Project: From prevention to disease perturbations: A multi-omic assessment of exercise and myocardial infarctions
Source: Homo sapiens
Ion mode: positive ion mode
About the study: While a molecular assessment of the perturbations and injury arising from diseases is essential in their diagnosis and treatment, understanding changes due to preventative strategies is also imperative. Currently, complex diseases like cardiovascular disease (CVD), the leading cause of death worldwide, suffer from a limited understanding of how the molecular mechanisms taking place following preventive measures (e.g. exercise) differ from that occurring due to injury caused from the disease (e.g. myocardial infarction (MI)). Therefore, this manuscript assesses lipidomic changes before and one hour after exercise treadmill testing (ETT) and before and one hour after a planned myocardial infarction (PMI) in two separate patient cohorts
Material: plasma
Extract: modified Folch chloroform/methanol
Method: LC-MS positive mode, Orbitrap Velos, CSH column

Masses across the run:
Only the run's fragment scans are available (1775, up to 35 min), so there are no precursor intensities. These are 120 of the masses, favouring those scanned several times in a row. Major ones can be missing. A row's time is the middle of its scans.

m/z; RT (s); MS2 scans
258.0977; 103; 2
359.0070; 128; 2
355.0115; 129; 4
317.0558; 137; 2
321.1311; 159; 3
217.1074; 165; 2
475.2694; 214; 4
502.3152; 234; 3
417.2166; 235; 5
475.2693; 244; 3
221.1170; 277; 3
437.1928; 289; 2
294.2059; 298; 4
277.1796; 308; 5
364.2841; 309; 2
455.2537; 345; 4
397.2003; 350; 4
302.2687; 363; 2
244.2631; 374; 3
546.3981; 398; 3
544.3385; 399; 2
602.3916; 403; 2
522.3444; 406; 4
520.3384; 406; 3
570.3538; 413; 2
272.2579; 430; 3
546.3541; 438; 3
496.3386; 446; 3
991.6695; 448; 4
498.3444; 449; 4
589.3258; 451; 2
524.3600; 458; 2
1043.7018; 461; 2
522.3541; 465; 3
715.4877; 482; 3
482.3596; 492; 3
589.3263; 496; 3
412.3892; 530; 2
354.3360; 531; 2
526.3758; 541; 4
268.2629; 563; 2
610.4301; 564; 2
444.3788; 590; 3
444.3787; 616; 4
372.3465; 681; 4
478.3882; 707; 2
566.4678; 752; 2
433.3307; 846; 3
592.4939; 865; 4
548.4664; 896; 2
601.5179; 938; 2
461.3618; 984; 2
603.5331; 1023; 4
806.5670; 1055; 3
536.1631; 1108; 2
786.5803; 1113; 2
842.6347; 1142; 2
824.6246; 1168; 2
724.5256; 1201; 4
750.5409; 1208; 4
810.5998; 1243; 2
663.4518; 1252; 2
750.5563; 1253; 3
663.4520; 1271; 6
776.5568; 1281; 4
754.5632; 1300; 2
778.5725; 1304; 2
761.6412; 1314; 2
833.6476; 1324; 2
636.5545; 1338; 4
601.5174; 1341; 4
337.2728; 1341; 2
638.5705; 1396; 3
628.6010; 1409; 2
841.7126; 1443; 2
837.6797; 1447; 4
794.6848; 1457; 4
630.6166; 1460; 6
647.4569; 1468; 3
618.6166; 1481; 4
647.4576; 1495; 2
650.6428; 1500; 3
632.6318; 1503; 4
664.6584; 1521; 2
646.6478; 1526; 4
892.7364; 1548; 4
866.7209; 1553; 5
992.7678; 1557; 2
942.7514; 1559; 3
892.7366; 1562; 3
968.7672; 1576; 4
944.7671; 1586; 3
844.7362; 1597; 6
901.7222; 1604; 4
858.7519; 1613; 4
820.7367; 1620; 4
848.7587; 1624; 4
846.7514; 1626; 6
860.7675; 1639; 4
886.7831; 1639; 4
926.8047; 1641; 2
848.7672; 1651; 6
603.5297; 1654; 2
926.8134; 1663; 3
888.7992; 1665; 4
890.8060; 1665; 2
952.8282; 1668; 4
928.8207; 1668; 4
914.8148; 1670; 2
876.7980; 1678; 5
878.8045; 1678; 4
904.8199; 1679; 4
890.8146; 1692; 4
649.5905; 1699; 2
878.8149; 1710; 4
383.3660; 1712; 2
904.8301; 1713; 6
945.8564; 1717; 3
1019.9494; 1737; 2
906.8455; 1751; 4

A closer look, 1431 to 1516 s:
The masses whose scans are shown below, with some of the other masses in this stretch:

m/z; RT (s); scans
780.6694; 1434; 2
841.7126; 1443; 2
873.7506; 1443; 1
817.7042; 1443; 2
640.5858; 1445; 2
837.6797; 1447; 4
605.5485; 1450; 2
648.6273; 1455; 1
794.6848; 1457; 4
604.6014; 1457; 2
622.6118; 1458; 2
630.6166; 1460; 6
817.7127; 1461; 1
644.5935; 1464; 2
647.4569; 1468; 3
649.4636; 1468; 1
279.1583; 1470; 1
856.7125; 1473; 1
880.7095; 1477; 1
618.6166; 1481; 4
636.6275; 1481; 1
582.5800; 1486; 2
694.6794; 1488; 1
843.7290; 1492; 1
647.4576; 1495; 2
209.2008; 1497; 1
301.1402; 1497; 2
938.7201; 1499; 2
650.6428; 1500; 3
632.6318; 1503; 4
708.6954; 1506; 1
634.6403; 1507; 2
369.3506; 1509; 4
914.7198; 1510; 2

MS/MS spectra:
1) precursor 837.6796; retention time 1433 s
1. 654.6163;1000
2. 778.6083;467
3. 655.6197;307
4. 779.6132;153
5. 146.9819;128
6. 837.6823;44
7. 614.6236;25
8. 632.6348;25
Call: Likely formula C47H95N2O6P ([M+Na]+, ion C47H95N2NaO6P+). Confidence 0.99.
Peak assignments:
  146.9819 = C2H5NaO4P+
  778.6083 = C44H86NNaO6P+ (C3H9N lost)
  837.6823 = precursor

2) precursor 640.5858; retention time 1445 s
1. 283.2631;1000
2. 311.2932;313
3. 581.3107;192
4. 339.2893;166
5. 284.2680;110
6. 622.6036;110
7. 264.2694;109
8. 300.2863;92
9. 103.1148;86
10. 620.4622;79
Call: Composition C39H78NO5+; not identified further. Confidence 0.95.
Peak assignments:
  283.2631 = C18H35O2+
  311.2932 = C20H39O2+
  339.2893 = C21H39O3+

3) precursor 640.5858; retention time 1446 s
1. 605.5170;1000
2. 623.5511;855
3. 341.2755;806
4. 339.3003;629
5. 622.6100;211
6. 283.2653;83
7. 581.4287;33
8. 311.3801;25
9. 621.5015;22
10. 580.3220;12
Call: Ion formula probably C39H78NO5+. Much of the strong signal is not assigned to this ion.

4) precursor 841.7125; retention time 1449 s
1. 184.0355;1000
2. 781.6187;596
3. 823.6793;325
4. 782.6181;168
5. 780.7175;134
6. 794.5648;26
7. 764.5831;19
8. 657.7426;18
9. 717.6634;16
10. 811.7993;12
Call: Ion formula probably C49H98N2O6P+. A better scan would help confirm this.

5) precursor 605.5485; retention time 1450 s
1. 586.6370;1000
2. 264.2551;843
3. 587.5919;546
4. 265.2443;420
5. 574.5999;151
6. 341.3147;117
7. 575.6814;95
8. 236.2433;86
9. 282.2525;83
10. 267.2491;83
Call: Ion formula probably C39H73O4+. A better scan would help confirm this. Much of the strong signal is not assigned to this ion.

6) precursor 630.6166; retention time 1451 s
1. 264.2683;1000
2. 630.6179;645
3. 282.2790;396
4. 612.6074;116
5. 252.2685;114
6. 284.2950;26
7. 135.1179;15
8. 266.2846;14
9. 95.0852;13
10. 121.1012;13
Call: ceramide; Cer 18:1;O2/24:1; C42H81NO3; [M+H-H2O]+. Double-bond positions are not determined.
Peak assignments:
  252.2685 = C17H34N+
  264.2683 = C18H34N+
  282.2790 = C18H36NO+
  612.6074 = C42H78NO+ (H2O lost)
  630.6179 = precursor

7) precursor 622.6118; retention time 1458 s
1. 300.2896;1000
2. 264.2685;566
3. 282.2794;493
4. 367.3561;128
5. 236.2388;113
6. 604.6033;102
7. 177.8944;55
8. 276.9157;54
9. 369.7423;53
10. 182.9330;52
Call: ceramide; Cer 18:1;O2/22:0; C40H79NO3; [M+H]+.
Peak assignments:
  264.2685 = C18H34N+
  282.2794 = C18H36NO+
  300.2896 = C18H38NO2+
  367.3561 = C24H47O2+
  604.6033 = C40H78NO2+ (H2O lost)

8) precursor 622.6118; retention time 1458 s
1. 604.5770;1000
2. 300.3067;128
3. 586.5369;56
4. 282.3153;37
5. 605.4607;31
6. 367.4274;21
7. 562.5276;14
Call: Ion formula probably C40H80NO3+. Confidence 0.73.

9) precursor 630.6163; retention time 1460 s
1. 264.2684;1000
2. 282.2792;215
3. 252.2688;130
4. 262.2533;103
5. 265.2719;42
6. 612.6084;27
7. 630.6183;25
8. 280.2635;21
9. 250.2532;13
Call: Lipid: Cer 18:1;O2/24:1 (C42H81NO3, [M+H-H2O]+).
Peak assignments:
  252.2688 = C17H34N+
  262.2533 = C18H32N+
  264.2684 = C18H34N+
  282.2792 = C18H36NO+
  630.6183 = precursor

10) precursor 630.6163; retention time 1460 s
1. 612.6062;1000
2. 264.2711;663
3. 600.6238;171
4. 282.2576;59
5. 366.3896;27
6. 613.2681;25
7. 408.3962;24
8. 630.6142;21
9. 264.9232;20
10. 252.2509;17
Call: Likely formula C42H81NO3 ([M+H-H2O]+, ion C42H80NO2+). A better scan would help confirm this. Confidence 0.75.
Peak assignments:
  612.6062 = C42H78NO+ (H2O lost)
  630.6142 = precursor

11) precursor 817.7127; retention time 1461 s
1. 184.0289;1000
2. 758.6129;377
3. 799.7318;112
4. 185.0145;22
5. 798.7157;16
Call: Likely formula C47H97N2O6P ([M+H]+, ion C47H98N2O6P+). A better scan would help confirm this. Confidence 0.83.
Peak assignments:
  184.0289 = C8H9O3P+•

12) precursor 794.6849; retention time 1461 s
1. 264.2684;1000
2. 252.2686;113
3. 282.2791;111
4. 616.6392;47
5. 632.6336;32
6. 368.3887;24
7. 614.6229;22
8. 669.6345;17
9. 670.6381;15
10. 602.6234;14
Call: Likely formula C48H93NO8 ([M+H-H2O]+, ion C48H92NO7+). Confidence 0.99.
Peak assignments:
  252.2686 = C17H34N+
  264.2684 = C18H34N+
  282.2791 = C18H36NO+
  616.6392 = C42H82NO+ (C6H10O6 lost)

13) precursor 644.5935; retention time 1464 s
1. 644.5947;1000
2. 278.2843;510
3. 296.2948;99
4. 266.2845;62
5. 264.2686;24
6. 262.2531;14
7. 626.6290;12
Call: Composition C40H79NNaO3+; not identified further. This ion alone may not settle the call. Confidence 0.95.
Peak assignments:
  264.2686 = C18H34N+
  266.2845 = C18H36N+
  278.2843 = C19H36N+
  296.2948 = C19H38NO+
  644.5947 = precursor

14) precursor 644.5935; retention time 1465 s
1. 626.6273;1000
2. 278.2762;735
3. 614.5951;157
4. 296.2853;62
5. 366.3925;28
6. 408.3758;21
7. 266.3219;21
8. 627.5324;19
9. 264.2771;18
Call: Composition C40H79NNaO3+; not identified further. This ion alone may not settle the call. Much of the strong signal is not assigned to this ion.

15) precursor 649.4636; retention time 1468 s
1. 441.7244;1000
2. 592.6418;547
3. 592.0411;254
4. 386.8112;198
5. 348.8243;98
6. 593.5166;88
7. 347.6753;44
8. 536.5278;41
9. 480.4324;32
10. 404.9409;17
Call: Ion formula probably C42H64O3P+. What was isolated is the M+2 isotope of that ion.

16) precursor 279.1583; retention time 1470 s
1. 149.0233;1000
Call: Likely formula C16H22O4 ([M+H]+, ion C16H23O4+). Confidence 0.81. Likely class: Benzene and substituted derivatives. A better scan would help confirm this.
Peak assignments:
  149.0233 = C8H5O3+ (C8H18O lost)
Possible structures for C16H22O4 [M+H]+ (probability):
  Dibutyl phthalate, CCCCOC(=O)c1ccccc1C(=O)OCCCC 0.25
  Diisobutyl phthalate, CC(C)COC(=O)c1ccccc1C(=O)OCC(C)C 0.07
  Octyl hydrogen phthalate, CCCCCCCCOC(=O)c1ccccc1C(=O)O 0.05
  other 0.63

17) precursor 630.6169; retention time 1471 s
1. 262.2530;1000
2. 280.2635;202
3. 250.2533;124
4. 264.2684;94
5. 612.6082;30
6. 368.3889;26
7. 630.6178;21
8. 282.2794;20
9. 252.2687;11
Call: Composition C42H80NO2+; not identified further. Confidence 1.00.
Peak assignments:
  250.2533 = C17H32N+
  262.2530 = C18H32N+
  264.2684 = C18H34N+
  280.2635 = C18H34NO+
  630.6178 = precursor

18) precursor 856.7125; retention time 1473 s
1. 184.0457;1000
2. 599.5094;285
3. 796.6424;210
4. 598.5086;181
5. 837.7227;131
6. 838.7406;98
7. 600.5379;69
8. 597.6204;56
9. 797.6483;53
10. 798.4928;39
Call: Ion formula probably C50H99NO7P+. A better scan would help confirm this.

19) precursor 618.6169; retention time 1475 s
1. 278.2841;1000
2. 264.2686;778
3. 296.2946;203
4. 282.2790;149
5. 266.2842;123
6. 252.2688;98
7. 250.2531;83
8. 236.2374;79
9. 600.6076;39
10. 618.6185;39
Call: [M+H-H2O]+ of Cer 41:1;O2, C41H81NO3 (rule-based lipid annotation). Only the total of carbons and double bonds is known.
Peak assignments:
  236.2374 = C16H30N+
  250.2531 = C17H32N+
  252.2688 = C17H34N+
  264.2686 = C18H34N+
  266.2842 = C18H36N+
  278.2841 = C19H36N+
  282.2790 = C18H36NO+
  296.2946 = C19H38NO+
  618.6185 = precursor

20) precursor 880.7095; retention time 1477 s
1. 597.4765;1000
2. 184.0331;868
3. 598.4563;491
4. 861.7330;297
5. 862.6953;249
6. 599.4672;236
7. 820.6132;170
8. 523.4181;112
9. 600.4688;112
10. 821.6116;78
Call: Ion formula probably C52H99NO7P+. A better scan would help confirm this.

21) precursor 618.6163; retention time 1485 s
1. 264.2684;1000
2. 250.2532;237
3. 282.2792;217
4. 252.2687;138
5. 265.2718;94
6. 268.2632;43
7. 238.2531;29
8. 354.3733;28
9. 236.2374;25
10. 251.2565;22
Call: [M+H-H2O]+ of Cer 18:1;O2/23:0, C41H81NO3 (rule-based lipid annotation). Double-bond positions are not determined.
Peak assignments:
  250.2532 = C17H32N+
  252.2687 = C17H34N+
  264.2684 = C18H34N+
  268.2632 = C17H34NO+
  282.2792 = C18H36NO+

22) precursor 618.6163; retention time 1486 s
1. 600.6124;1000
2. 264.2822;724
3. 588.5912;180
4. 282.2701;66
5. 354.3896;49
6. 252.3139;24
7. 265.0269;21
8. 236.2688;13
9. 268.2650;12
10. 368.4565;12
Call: Ion formula probably C41H80NO2+.

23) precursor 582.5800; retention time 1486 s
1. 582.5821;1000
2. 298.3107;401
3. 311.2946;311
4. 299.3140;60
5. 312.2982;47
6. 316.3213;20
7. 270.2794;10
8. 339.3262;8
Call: Composition C37H76NO3+; not identified further. Confidence 0.95.
Peak assignments:
  298.3107 = C19H40NO+
  311.2946 = C20H39O2+
  316.3213 = C19H42NO2+
  582.5821 = precursor

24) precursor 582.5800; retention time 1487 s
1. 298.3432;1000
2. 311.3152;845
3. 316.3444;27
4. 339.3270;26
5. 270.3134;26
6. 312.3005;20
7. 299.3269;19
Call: Ion formula probably C37H76NO3+. A better scan would help confirm this.

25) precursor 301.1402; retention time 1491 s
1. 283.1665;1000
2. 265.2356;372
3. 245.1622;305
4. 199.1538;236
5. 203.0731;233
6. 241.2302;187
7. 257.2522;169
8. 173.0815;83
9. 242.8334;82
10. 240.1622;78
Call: Ion formula probably C16H22NaO4+.

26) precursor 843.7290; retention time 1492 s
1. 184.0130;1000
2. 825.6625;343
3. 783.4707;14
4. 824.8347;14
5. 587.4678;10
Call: Probably SM 44:1;O2, C49H100N2O6P, as [M]+. Confidence 0.78.

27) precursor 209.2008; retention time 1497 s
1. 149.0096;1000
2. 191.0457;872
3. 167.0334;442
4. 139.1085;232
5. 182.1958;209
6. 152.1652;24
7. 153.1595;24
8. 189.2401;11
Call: Composition C13H25N2+; not identified further. A better scan would help confirm this. Much of the strong signal is not assigned to this ion.

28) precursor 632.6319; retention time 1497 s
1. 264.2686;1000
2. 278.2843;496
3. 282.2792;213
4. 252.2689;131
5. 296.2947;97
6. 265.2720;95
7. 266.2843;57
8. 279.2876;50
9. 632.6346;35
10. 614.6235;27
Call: Composition C42H82NO2+; not identified further. Confidence 1.00.
Peak assignments:
  252.2689 = C17H34N+
  264.2686 = C18H34N+
  266.2843 = C18H36N+
  278.2843 = C19H36N+
  282.2792 = C18H36NO+
  296.2947 = C19H38NO+
  632.6346 = precursor

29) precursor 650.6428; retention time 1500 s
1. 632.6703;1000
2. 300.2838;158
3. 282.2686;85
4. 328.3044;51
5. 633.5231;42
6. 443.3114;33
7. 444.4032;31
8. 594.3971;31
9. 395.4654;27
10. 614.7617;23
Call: Composition C42H84NO3+; not identified further. A better scan would help confirm this. Much of the strong signal is not assigned to this ion.

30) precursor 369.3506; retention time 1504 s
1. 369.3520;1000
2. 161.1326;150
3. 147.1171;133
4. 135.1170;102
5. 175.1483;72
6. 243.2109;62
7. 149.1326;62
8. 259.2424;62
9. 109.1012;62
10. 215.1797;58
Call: Composition C27H45+; not identified further. Confidence 1.00. Likely class: Steroids and steroid derivatives.
Peak assignments:
  109.1012 = C8H13+
  135.1170 = C10H15+
  147.1171 = C11H15+
  149.1326 = C11H17+
  161.1326 = C12H17+
  175.1483 = C13H19+ (C14H26 lost)
  215.1797 = C16H23+ (C11H22 lost)
  243.2109 = C18H27+ (C9H18 lost)
  259.2424 = C19H31+ (C8H14 lost)
  369.3520 = precursor

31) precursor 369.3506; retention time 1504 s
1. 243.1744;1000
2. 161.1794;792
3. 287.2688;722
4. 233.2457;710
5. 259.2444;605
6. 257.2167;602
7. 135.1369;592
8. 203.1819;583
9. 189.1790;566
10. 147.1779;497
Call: Ion formula probably C27H45+. A better scan would help confirm this. Much of the strong signal is not assigned to this ion.

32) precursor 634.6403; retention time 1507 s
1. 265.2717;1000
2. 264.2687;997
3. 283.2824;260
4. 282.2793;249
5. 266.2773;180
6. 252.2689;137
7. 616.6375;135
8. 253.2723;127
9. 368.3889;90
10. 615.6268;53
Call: Ion formula probably C42H82NO2+. What was isolated is the M+2 isotope of that ion.

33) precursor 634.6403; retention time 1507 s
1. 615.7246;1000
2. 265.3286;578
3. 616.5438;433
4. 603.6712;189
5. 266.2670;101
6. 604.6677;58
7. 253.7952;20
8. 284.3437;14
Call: Reads as inorganic or metal-containing ion. Confidence 0.65.

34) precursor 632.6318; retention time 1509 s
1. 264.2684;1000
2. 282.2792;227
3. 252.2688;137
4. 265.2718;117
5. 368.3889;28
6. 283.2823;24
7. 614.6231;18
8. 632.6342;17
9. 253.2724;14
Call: Fragments are those of a ceramide. Mass fits Cer 18:1;O2/24:0, C42H83NO3, as [M+H-H2O]+. Double-bond positions are not determined.
Peak assignments:
  252.2688 = C17H34N+
  264.2684 = C18H34N+
  282.2792 = C18H36NO+
  632.6342 = precursor

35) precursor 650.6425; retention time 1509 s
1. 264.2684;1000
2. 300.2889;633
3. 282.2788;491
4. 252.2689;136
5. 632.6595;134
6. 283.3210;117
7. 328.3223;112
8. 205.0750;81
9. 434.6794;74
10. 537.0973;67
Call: Fragments are those of a ceramide. Mass fits Cer 18:1;O2/24:0, C42H83NO3, as [M+H]+.
Peak assignments:
  252.2689 = C17H34N+
  264.2684 = C18H34N+
  282.2788 = C18H36NO+
  300.2889 = C18H38NO2+

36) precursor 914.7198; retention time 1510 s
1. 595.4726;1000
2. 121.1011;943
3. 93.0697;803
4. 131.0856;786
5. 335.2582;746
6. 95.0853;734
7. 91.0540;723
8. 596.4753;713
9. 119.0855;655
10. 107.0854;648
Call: [M+NH4]+ of TG 56:11, C59H92O6 (rule-based lipid annotation). Sum composition; the individual chains are not resolved.
Peak assignments:
  91.0540 = C7H7+
  93.0697 = C7H9+
  95.0853 = C7H11+
  107.0854 = C8H11+
  119.0855 = C9H11+
  121.1011 = C9H13+
  131.0856 = C10H11+
  335.2582 = C21H35O3+
  595.4726 = C39H63O4+

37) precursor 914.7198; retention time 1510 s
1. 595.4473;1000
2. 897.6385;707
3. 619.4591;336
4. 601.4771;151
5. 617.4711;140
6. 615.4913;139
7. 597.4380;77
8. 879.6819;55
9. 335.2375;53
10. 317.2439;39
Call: Ion formula probably C59H96NO6+.

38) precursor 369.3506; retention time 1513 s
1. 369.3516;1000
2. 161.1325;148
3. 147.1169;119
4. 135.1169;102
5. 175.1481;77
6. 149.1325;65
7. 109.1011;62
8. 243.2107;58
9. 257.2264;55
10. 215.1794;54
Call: Composition C27H45+; not identified further. Confidence 1.00.
Peak assignments:
  109.1011 = C8H13+
  135.1169 = C10H15+
  147.1169 = C11H15+
  149.1325 = C11H17+
  161.1325 = C12H17+
  175.1481 = C13H19+ (C14H26 lost)
  215.1794 = C16H23+ (C11H22 lost)
  243.2107 = C18H27+ (C9H18 lost)
  257.2264 = C19H29+ (C8H16 lost)
  369.3516 = precursor

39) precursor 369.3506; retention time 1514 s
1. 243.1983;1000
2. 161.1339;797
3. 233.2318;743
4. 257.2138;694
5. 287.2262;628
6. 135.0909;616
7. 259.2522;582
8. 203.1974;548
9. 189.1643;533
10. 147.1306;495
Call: Ion formula probably C27H45+. A better scan would help confirm this. Much of the strong signal is not assigned to this ion.

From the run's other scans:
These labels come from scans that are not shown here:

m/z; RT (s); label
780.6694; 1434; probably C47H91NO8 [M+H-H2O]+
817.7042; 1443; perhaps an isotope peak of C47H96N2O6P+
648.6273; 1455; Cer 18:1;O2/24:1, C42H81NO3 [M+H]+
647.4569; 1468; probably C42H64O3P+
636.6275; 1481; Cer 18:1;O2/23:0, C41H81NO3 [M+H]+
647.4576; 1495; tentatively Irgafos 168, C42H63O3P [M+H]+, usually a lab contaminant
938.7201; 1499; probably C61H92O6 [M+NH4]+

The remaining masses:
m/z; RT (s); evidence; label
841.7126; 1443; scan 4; tentatively C49H98N2O6P+
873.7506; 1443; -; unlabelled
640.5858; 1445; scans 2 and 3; C39H78NO5+
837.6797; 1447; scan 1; probably C47H95N2O6P [M+Na]+
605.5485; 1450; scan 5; tentatively C39H73O4+ (the spectrum may be mixed)
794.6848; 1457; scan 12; probably C48H93NO8 [M+H-H2O]+
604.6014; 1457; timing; probably [M+H-H2O]+ of the molecule that gives 622.6118 (Cer 18:1;O2/22:0)
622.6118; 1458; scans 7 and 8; Cer 18:1;O2/22:0, C40H79NO3 [M+H]+
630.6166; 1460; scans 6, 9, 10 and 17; Cer 18:1;O2/24:1, C42H81NO3 [M+H-H2O]+
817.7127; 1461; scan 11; probably C47H97N2O6P [M+H]+
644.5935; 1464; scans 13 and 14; probably C40H79NNaO3+
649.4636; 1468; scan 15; perhaps an isotope peak of C42H64O3P+
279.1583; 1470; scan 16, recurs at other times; probably C16H22O4 [M+H]+ (perhaps background, or a peak's tail)
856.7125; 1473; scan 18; tentatively C50H99NO7P+
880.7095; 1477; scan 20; tentatively C52H99NO7P+
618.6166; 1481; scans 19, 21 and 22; Cer 41:1;O2, C41H81NO3 [M+H-H2O]+
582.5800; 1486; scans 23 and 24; C37H76NO3+
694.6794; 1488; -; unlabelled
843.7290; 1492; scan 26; likely SM 44:1;O2, C49H100N2O6P [M]+
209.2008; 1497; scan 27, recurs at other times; probably C13H25N2+ (the spectrum may be mixed) (perhaps background, or a peak's tail)
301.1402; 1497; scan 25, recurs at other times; tentatively C16H22NaO4+ (perhaps background, or a peak's tail)
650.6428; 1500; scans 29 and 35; Cer 18:1;O2/24:0, C42H83NO3 [M+H]+
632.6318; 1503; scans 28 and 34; Cer 18:1;O2/24:0, C42H83NO3 [M+H-H2O]+
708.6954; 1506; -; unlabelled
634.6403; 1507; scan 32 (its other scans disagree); perhaps an isotope peak of C42H82NO2+
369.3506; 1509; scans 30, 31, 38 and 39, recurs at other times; C27H45+ (perhaps background, or a peak's tail)
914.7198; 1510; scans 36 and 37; TG 56:11, C59H92O6 [M+NH4]+

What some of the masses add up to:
- At 1458 s, 2 masses probably come from one molecule, Cer 18:1;O2/22:0 (C40H79NO3): 622.6118 [M+H]+ and 604.6014 [M+H-H2O]+.